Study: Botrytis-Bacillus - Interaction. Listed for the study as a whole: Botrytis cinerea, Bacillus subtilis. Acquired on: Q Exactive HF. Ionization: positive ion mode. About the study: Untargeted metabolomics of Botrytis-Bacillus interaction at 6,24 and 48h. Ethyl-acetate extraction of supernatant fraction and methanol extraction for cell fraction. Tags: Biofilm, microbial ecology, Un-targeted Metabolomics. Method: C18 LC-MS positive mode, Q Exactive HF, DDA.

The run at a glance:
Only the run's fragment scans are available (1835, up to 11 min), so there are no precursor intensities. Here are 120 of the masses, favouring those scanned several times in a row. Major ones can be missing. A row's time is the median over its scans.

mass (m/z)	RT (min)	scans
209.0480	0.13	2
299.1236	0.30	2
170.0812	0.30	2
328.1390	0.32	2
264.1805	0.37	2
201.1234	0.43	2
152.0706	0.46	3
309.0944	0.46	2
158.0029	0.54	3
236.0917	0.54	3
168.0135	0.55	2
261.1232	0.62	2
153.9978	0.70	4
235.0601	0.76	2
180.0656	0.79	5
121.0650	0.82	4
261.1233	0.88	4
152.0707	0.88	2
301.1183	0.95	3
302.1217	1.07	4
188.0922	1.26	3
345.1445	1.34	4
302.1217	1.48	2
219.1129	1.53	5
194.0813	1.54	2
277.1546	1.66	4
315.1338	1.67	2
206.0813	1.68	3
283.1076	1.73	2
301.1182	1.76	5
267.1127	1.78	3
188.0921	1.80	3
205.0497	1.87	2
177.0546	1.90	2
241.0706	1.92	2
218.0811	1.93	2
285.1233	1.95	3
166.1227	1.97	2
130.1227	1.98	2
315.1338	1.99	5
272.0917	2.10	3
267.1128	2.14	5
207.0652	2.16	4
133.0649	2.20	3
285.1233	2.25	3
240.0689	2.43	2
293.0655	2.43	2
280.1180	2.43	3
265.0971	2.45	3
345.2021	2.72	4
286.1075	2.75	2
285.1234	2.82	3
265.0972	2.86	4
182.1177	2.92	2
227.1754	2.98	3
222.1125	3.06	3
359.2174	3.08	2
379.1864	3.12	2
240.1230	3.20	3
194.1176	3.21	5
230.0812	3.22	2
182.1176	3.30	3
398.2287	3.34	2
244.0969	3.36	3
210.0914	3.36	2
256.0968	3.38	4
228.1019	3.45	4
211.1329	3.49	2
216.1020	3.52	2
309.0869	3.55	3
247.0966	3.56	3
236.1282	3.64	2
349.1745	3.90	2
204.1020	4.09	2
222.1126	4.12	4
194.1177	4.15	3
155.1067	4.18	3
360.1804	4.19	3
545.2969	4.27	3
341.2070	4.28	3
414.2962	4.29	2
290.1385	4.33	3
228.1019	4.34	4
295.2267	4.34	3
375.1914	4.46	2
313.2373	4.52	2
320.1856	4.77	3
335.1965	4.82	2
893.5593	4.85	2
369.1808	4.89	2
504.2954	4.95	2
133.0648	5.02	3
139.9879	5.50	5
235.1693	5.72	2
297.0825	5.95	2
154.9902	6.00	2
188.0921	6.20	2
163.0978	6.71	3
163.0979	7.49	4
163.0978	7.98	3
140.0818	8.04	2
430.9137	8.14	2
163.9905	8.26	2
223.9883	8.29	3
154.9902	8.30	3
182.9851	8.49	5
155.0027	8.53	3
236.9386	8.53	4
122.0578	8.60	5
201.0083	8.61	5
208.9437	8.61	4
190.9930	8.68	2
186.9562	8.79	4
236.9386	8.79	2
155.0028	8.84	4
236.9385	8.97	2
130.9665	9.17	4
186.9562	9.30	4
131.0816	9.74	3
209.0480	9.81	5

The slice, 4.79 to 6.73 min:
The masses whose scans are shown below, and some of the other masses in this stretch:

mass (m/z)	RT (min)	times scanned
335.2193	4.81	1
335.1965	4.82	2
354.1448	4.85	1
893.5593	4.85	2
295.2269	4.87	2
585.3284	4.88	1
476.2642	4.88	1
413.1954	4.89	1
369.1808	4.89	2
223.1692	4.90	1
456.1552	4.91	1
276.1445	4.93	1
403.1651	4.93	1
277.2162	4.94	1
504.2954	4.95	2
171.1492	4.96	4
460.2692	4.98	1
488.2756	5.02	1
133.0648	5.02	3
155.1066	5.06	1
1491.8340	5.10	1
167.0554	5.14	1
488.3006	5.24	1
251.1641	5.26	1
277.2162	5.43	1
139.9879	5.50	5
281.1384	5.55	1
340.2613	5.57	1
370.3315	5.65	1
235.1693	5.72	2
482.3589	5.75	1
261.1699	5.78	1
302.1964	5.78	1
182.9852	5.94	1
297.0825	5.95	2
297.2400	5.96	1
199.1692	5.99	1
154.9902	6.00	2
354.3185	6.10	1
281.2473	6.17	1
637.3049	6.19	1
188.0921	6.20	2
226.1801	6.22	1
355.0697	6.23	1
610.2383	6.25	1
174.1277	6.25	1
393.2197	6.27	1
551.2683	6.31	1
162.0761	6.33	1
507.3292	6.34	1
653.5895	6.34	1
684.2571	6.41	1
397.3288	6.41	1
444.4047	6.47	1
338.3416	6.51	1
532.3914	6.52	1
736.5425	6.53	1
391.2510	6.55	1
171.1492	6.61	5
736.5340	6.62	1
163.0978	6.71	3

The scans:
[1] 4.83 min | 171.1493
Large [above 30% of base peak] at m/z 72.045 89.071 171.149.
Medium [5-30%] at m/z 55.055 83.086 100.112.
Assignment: Ion C9H19N2O+, likely [M+H]+ of C9H18N2O; structure open. Estimated probability 0.90.
Peaks: 171.149 = precursor; 100.112 = C6H14N+; 89.071 = C3H9N2O+; 83.086 = C6H11+; 72.045 = C3H6NO+; 55.055 = C4H7+
Chance of each structure for C9H18N2O [M+H]+: 3-Cyclohexyl-1,1-dimethylurea, CN(C)C(=O)NC1CCCCC1 28%; none of these 72%

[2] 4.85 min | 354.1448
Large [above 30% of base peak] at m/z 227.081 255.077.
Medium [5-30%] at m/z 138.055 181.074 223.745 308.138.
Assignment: Likely CC(=O)c1nc(C(=O)NC(C(=O)O)C(C)C)cc2c1[nH]c1ccccc12 (C19H19N3O4, [M+H]+). Estimated probability 0.72. Class: Harmala alkaloids.
Peaks: 255.077 = C14H11N2O3+; 227.081 = C13H11N2O2+; 138.055 = C7H8NO2+
Chance of each structure for C19H19N3O4 [M+H]+: CC(=O)c1nc(C(=O)NC(C(=O)O)C(C)C)cc2c1[nH]c1ccccc12 72%; none of these 28%

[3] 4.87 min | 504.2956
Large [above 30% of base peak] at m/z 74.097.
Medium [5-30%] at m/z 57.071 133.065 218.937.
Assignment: Tentative formulas, best first: C28H42NO7+, score 0.69. If C28H42NO7+: assigned ions: 133.065 C9H9O+, 57.071 C4H9+. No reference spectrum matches.

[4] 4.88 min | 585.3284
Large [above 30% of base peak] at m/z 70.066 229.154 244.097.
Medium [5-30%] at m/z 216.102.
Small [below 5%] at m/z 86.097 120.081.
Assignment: Fragments with one fitting formula: 70.066 C4H8N+. Tentative formulas, best first: C31H45N4O7+, score 0.09. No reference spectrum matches.

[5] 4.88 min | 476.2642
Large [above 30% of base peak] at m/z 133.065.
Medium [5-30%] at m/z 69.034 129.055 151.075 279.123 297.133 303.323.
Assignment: Tentative composition C26H38NO7+. Estimated probability 0.52.
Peaks: 297.133 = C15H21O6+; 279.123 = C15H19O5+; 151.075 = C9H11O2+; 133.065 = C9H9O+; 129.055 = C6H9O3+; 69.034 = C4H5O+

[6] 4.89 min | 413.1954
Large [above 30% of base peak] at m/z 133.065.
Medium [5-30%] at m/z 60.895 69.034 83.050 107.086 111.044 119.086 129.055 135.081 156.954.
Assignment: Tentative composition C24H29O6+. Estimated probability 0.66.
Peaks: 135.081 = C9H11O+; 133.065 = C9H9O+; 129.055 = C6H9O3+; 119.086 = C9H11+; 111.044 = C6H7O2+; 107.086 = C8H11+; 83.050 = C5H7O+; 69.034 = C4H5O+

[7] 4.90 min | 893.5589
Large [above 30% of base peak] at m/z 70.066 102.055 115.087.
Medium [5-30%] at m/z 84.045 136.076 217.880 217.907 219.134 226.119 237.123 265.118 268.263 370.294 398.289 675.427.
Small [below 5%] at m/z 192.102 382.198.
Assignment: Fragments with one fitting formula: 136.076 C8H10NO+, 115.087 C5H11N2O+, 102.055 C4H8NO2+, 84.045 C4H6NO+, 70.066 C4H8N+. Formula: undetermined. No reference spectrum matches.

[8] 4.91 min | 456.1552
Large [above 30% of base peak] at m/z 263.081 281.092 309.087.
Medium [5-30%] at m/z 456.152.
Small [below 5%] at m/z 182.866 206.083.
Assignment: Ion C26H22N3O5+, likely [M+H]+ of C26H21N3O5; structure open. Estimated probability 0.90.
Peaks: 456.152 = precursor; 281.092 = C16H13N2O3+; 263.081 = C16H11N2O2+
Chance of each structure for C26H21N3O5 [M+H]+: O=C(NC(Cc1ccccc1)C(=O)O)c1cc2c([nH]c3ccccc32)c(-c2ccc(CO)o2)n1 (in silico) 21%; none of these 79%

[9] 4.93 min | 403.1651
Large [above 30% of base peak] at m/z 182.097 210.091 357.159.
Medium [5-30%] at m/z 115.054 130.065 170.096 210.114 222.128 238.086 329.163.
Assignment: Ion C24H23N2O4+, likely [M+H]+ of C24H22N2O4; structure open. Estimated probability 0.86. Class: Carboxylic acids and derivatives.
Peaks: 238.086 = C15H12NO2+; 222.128 = C16H16N+; 210.114 = C11H16NO3+; 210.091 = C14H12NO+; 182.097 = C13H12N+; 170.096 = C12H12N+; 130.065 = C9H8N+; 115.054 = C9H7+

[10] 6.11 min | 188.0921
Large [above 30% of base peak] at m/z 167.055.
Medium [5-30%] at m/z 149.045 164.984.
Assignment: Likely siloxane background ion. Estimated probability 0.95.

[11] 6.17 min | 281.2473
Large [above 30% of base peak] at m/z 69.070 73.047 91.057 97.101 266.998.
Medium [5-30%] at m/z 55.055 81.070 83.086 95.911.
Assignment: Composition C18H33O2+; not identified further. Some main peaks are unassigned, so the spectrum may be mixed.

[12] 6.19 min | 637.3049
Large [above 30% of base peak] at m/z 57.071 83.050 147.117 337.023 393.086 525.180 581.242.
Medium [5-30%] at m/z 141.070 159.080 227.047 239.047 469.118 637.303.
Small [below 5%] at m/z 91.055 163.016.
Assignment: Tentative composition C33H51O8P2+. Estimated probability 0.66.
Peaks: 637.303 = precursor; 581.242 = C29H43O8P2+; 525.180 = C25H35O8P2+; 469.118 = C21H27O8P2+; 393.086 = C15H23O8P2+; 337.023 = C11H15O8P2+; 239.047 = C11H12O4P+; 227.047 = C10H12O4P+; 163.016 = C5H8O4P+; 159.080 = C11H11O+; 147.117 = C11H15+; 141.070 = C11H9+; 91.055 = C7H7+; 83.050 = C5H7O+; 57.071 = C4H9+
Chance of each structure for C33H50O8P2 [M+H]+: CC(C)(C)c1ccc(OP2(=O)OCC3(CO2)COP(=O)(Oc2ccc(C(C)(C)C)cc2C(C)(C)C)OC3)c(C(C)(C)C)c1 49%; none of these 51%

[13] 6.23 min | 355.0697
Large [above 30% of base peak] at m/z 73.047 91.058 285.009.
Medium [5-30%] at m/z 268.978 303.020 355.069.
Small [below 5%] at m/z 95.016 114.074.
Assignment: Likely siloxane background ion. Estimated probability 0.95.

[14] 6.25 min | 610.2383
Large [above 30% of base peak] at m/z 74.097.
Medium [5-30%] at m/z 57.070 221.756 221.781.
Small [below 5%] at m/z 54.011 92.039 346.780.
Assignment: Fragments with one fitting formula: 74.097 C4H12N+, 57.070 C4H9+. Tentative formulas, best first: C27H42NNaO11P+, score 0.08. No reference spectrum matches.

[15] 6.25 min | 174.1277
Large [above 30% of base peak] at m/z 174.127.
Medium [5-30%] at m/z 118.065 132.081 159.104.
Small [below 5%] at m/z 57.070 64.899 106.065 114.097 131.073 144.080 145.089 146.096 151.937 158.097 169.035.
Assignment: [M+H]+ of C12H15N; best candidate, uncertain: 2,2,4-Trimethyl-1,2-dihydroquinoline, CC1=CC(C)(C)Nc2ccccc21. Estimated probability 0.64. Class: Quinolines and derivatives.
Peaks: 174.127 = precursor; 159.104 = C11H13N+•; 158.097 = C11H12N+; 146.096 = C10H12N+; 145.089 = C10H11N+•; 144.080 = C10H10N+; 132.081 = C9H10N+; 118.065 = C8H8N+; 106.065 = C7H8N+; 57.070 = C4H9+
Chance of each structure for C12H15N [M+H]+: 2,2,4-Trimethyl-1,2-dihydroquinoline, CC1=CC(C)(C)Nc2ccccc21 64%; none of these 36%

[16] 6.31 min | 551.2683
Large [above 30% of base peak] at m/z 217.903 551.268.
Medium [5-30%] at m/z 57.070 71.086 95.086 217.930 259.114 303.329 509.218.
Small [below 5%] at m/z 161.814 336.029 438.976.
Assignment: Fragments with one fitting formula: 95.086 C7H11+, 71.086 C5H11+, 57.070 C4H9+. Formula: undetermined. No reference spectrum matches.

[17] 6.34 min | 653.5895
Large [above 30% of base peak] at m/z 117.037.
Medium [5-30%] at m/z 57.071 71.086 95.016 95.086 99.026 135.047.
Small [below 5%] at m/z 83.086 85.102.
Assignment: Fragments with one fitting formula: 95.086 C7H11+, 71.086 C5H11+. Tentative formulas, best first: C41H81O3S+, score 0.21. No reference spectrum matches.

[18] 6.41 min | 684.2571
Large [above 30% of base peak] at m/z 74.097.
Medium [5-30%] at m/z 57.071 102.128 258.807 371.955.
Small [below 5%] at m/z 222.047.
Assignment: Fragments with one fitting formula: 102.128 C6H16N+, 74.097 C4H12N+. Formula: undetermined. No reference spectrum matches.

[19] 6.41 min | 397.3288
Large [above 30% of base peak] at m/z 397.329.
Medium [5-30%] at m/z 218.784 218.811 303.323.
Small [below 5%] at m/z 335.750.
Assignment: Tentative composition C22H46NaO4+. Another ion of the same compound would help confirm this.

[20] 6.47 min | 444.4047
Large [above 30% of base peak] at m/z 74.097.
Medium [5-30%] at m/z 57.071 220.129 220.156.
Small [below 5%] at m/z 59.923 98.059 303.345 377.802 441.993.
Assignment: Tentative composition C26H54NO4+. Estimated probability 0.74.
Peaks: 220.156 = C10H22NO4+; 74.097 = C4H12N+; 57.071 = C4H9+
Chance of each structure for C26H53NO4 [M+H]+: (1-hydroxy-3-octadecoxypropan-2-yl) N-butylcarbamate, CCCCCCCCCCCCCCCCCCOCC(CO)OC(=O)NCCCC 19%; none of these 81%

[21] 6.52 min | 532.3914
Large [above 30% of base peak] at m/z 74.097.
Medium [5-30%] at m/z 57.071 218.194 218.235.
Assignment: Composition C32H55NO3P+; not identified further. Estimated probability 0.90. Class: Benzene and substituted derivatives. This scan alone may not settle the call.
Peaks: 57.071 = C4H9+

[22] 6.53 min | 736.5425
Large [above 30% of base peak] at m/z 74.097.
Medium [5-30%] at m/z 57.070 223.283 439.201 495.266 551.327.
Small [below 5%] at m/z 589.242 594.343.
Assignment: Tentative composition C51H71NNaO+. This scan alone may not settle the call. Estimated probability 0.86.
Peaks: 495.266 = C35H36NaO+; 74.097 = C4H12N+; 57.070 = C4H9+

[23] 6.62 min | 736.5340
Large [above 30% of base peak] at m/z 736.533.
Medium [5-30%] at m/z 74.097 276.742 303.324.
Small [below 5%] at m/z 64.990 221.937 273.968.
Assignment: Composition C40H75NNaO9+; not identified further. Another ion of the same compound would help confirm this.

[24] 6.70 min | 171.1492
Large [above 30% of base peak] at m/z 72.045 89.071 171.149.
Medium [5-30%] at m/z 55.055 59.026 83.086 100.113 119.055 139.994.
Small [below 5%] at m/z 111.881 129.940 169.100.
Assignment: Ion C9H19N2O+, likely [M+H]+ of C9H18N2O; structure open. Estimated probability 0.88.
Peaks: 171.149 = precursor; 100.113 = C6H14N+; 89.071 = C3H9N2O+; 83.086 = C6H11+; 72.045 = C3H6NO+; 55.055 = C4H7+
Chance of each structure for C9H18N2O [M+H]+: 3-Cyclohexyl-1,1-dimethylurea, CN(C)C(=O)NC1CCCCC1 27%; none of these 73%

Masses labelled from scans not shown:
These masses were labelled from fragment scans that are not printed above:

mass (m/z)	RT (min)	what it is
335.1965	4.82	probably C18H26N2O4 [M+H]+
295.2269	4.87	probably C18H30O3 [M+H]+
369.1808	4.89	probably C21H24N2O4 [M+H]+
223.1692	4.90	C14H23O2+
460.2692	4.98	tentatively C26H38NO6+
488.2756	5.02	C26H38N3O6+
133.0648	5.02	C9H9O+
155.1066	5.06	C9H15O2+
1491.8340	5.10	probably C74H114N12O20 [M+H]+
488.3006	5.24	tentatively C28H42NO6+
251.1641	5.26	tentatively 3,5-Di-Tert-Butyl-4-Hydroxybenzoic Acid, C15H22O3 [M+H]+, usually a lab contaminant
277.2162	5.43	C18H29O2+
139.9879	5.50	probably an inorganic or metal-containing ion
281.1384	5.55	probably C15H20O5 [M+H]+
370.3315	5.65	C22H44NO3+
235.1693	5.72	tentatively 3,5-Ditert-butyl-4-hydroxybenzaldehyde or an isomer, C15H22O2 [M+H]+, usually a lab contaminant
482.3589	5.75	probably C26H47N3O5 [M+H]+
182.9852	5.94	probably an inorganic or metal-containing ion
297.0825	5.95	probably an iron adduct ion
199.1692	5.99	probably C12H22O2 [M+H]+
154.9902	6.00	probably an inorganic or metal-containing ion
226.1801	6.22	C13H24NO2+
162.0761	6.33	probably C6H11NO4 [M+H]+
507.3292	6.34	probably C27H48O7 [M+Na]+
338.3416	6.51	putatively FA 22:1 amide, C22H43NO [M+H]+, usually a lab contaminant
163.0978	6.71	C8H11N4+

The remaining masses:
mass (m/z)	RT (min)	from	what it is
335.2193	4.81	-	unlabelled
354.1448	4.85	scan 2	likely CC(=O)c1nc(C(=O)NC(C(=O)O)C(C)C)cc2c1[nH]c1ccccc12, C19H19N3O4 [M+H]+
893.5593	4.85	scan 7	unlabelled
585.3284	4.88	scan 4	unlabelled
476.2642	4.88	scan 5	tentatively C26H38NO7+
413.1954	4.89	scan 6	tentatively C24H29O6+
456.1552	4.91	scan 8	probably C26H21N3O5 [M+H]+
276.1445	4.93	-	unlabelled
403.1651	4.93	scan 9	probably C24H22N2O4 [M+H]+
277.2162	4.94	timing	probably [M+H-H2O]+ of the molecule that gives 295.2269 (C18H30O3)
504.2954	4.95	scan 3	unlabelled
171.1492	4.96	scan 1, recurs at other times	probably C9H18N2O [M+H]+ (perhaps background, or a peak's tail)
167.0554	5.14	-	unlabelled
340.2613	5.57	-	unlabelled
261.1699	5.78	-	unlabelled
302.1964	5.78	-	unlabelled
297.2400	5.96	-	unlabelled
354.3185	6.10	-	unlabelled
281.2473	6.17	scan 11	probably C18H33O2+ (the spectrum may be mixed)
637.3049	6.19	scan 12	tentatively C33H51O8P2+
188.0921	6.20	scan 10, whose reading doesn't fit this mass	unlabelled
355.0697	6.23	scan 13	probably a siloxane background ion
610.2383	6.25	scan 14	unlabelled
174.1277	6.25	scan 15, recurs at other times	tentatively 2,2,4-Trimethyl-1,2-dihydroquinoline, C12H15N [M+H]+, usually a lab contaminant (perhaps background, or a peak's tail)
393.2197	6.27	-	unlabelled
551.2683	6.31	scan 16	unlabelled
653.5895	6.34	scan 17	unlabelled
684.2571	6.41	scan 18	unlabelled
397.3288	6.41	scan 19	tentatively C22H46NaO4+
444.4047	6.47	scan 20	tentatively C26H54NO4+
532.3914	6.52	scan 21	probably C32H55NO3P+
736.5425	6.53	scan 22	tentatively C51H71NNaO+
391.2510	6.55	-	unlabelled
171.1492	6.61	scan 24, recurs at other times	probably C9H18N2O [M+H]+ (perhaps background, or a peak's tail)
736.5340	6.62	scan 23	probably C40H75NNaO9+

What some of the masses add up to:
- At 4.87 min, 2 masses probably come from one molecule, C18H30O3: 295.2269 [M+H]+ and 277.2162 [M+H-H2O]+.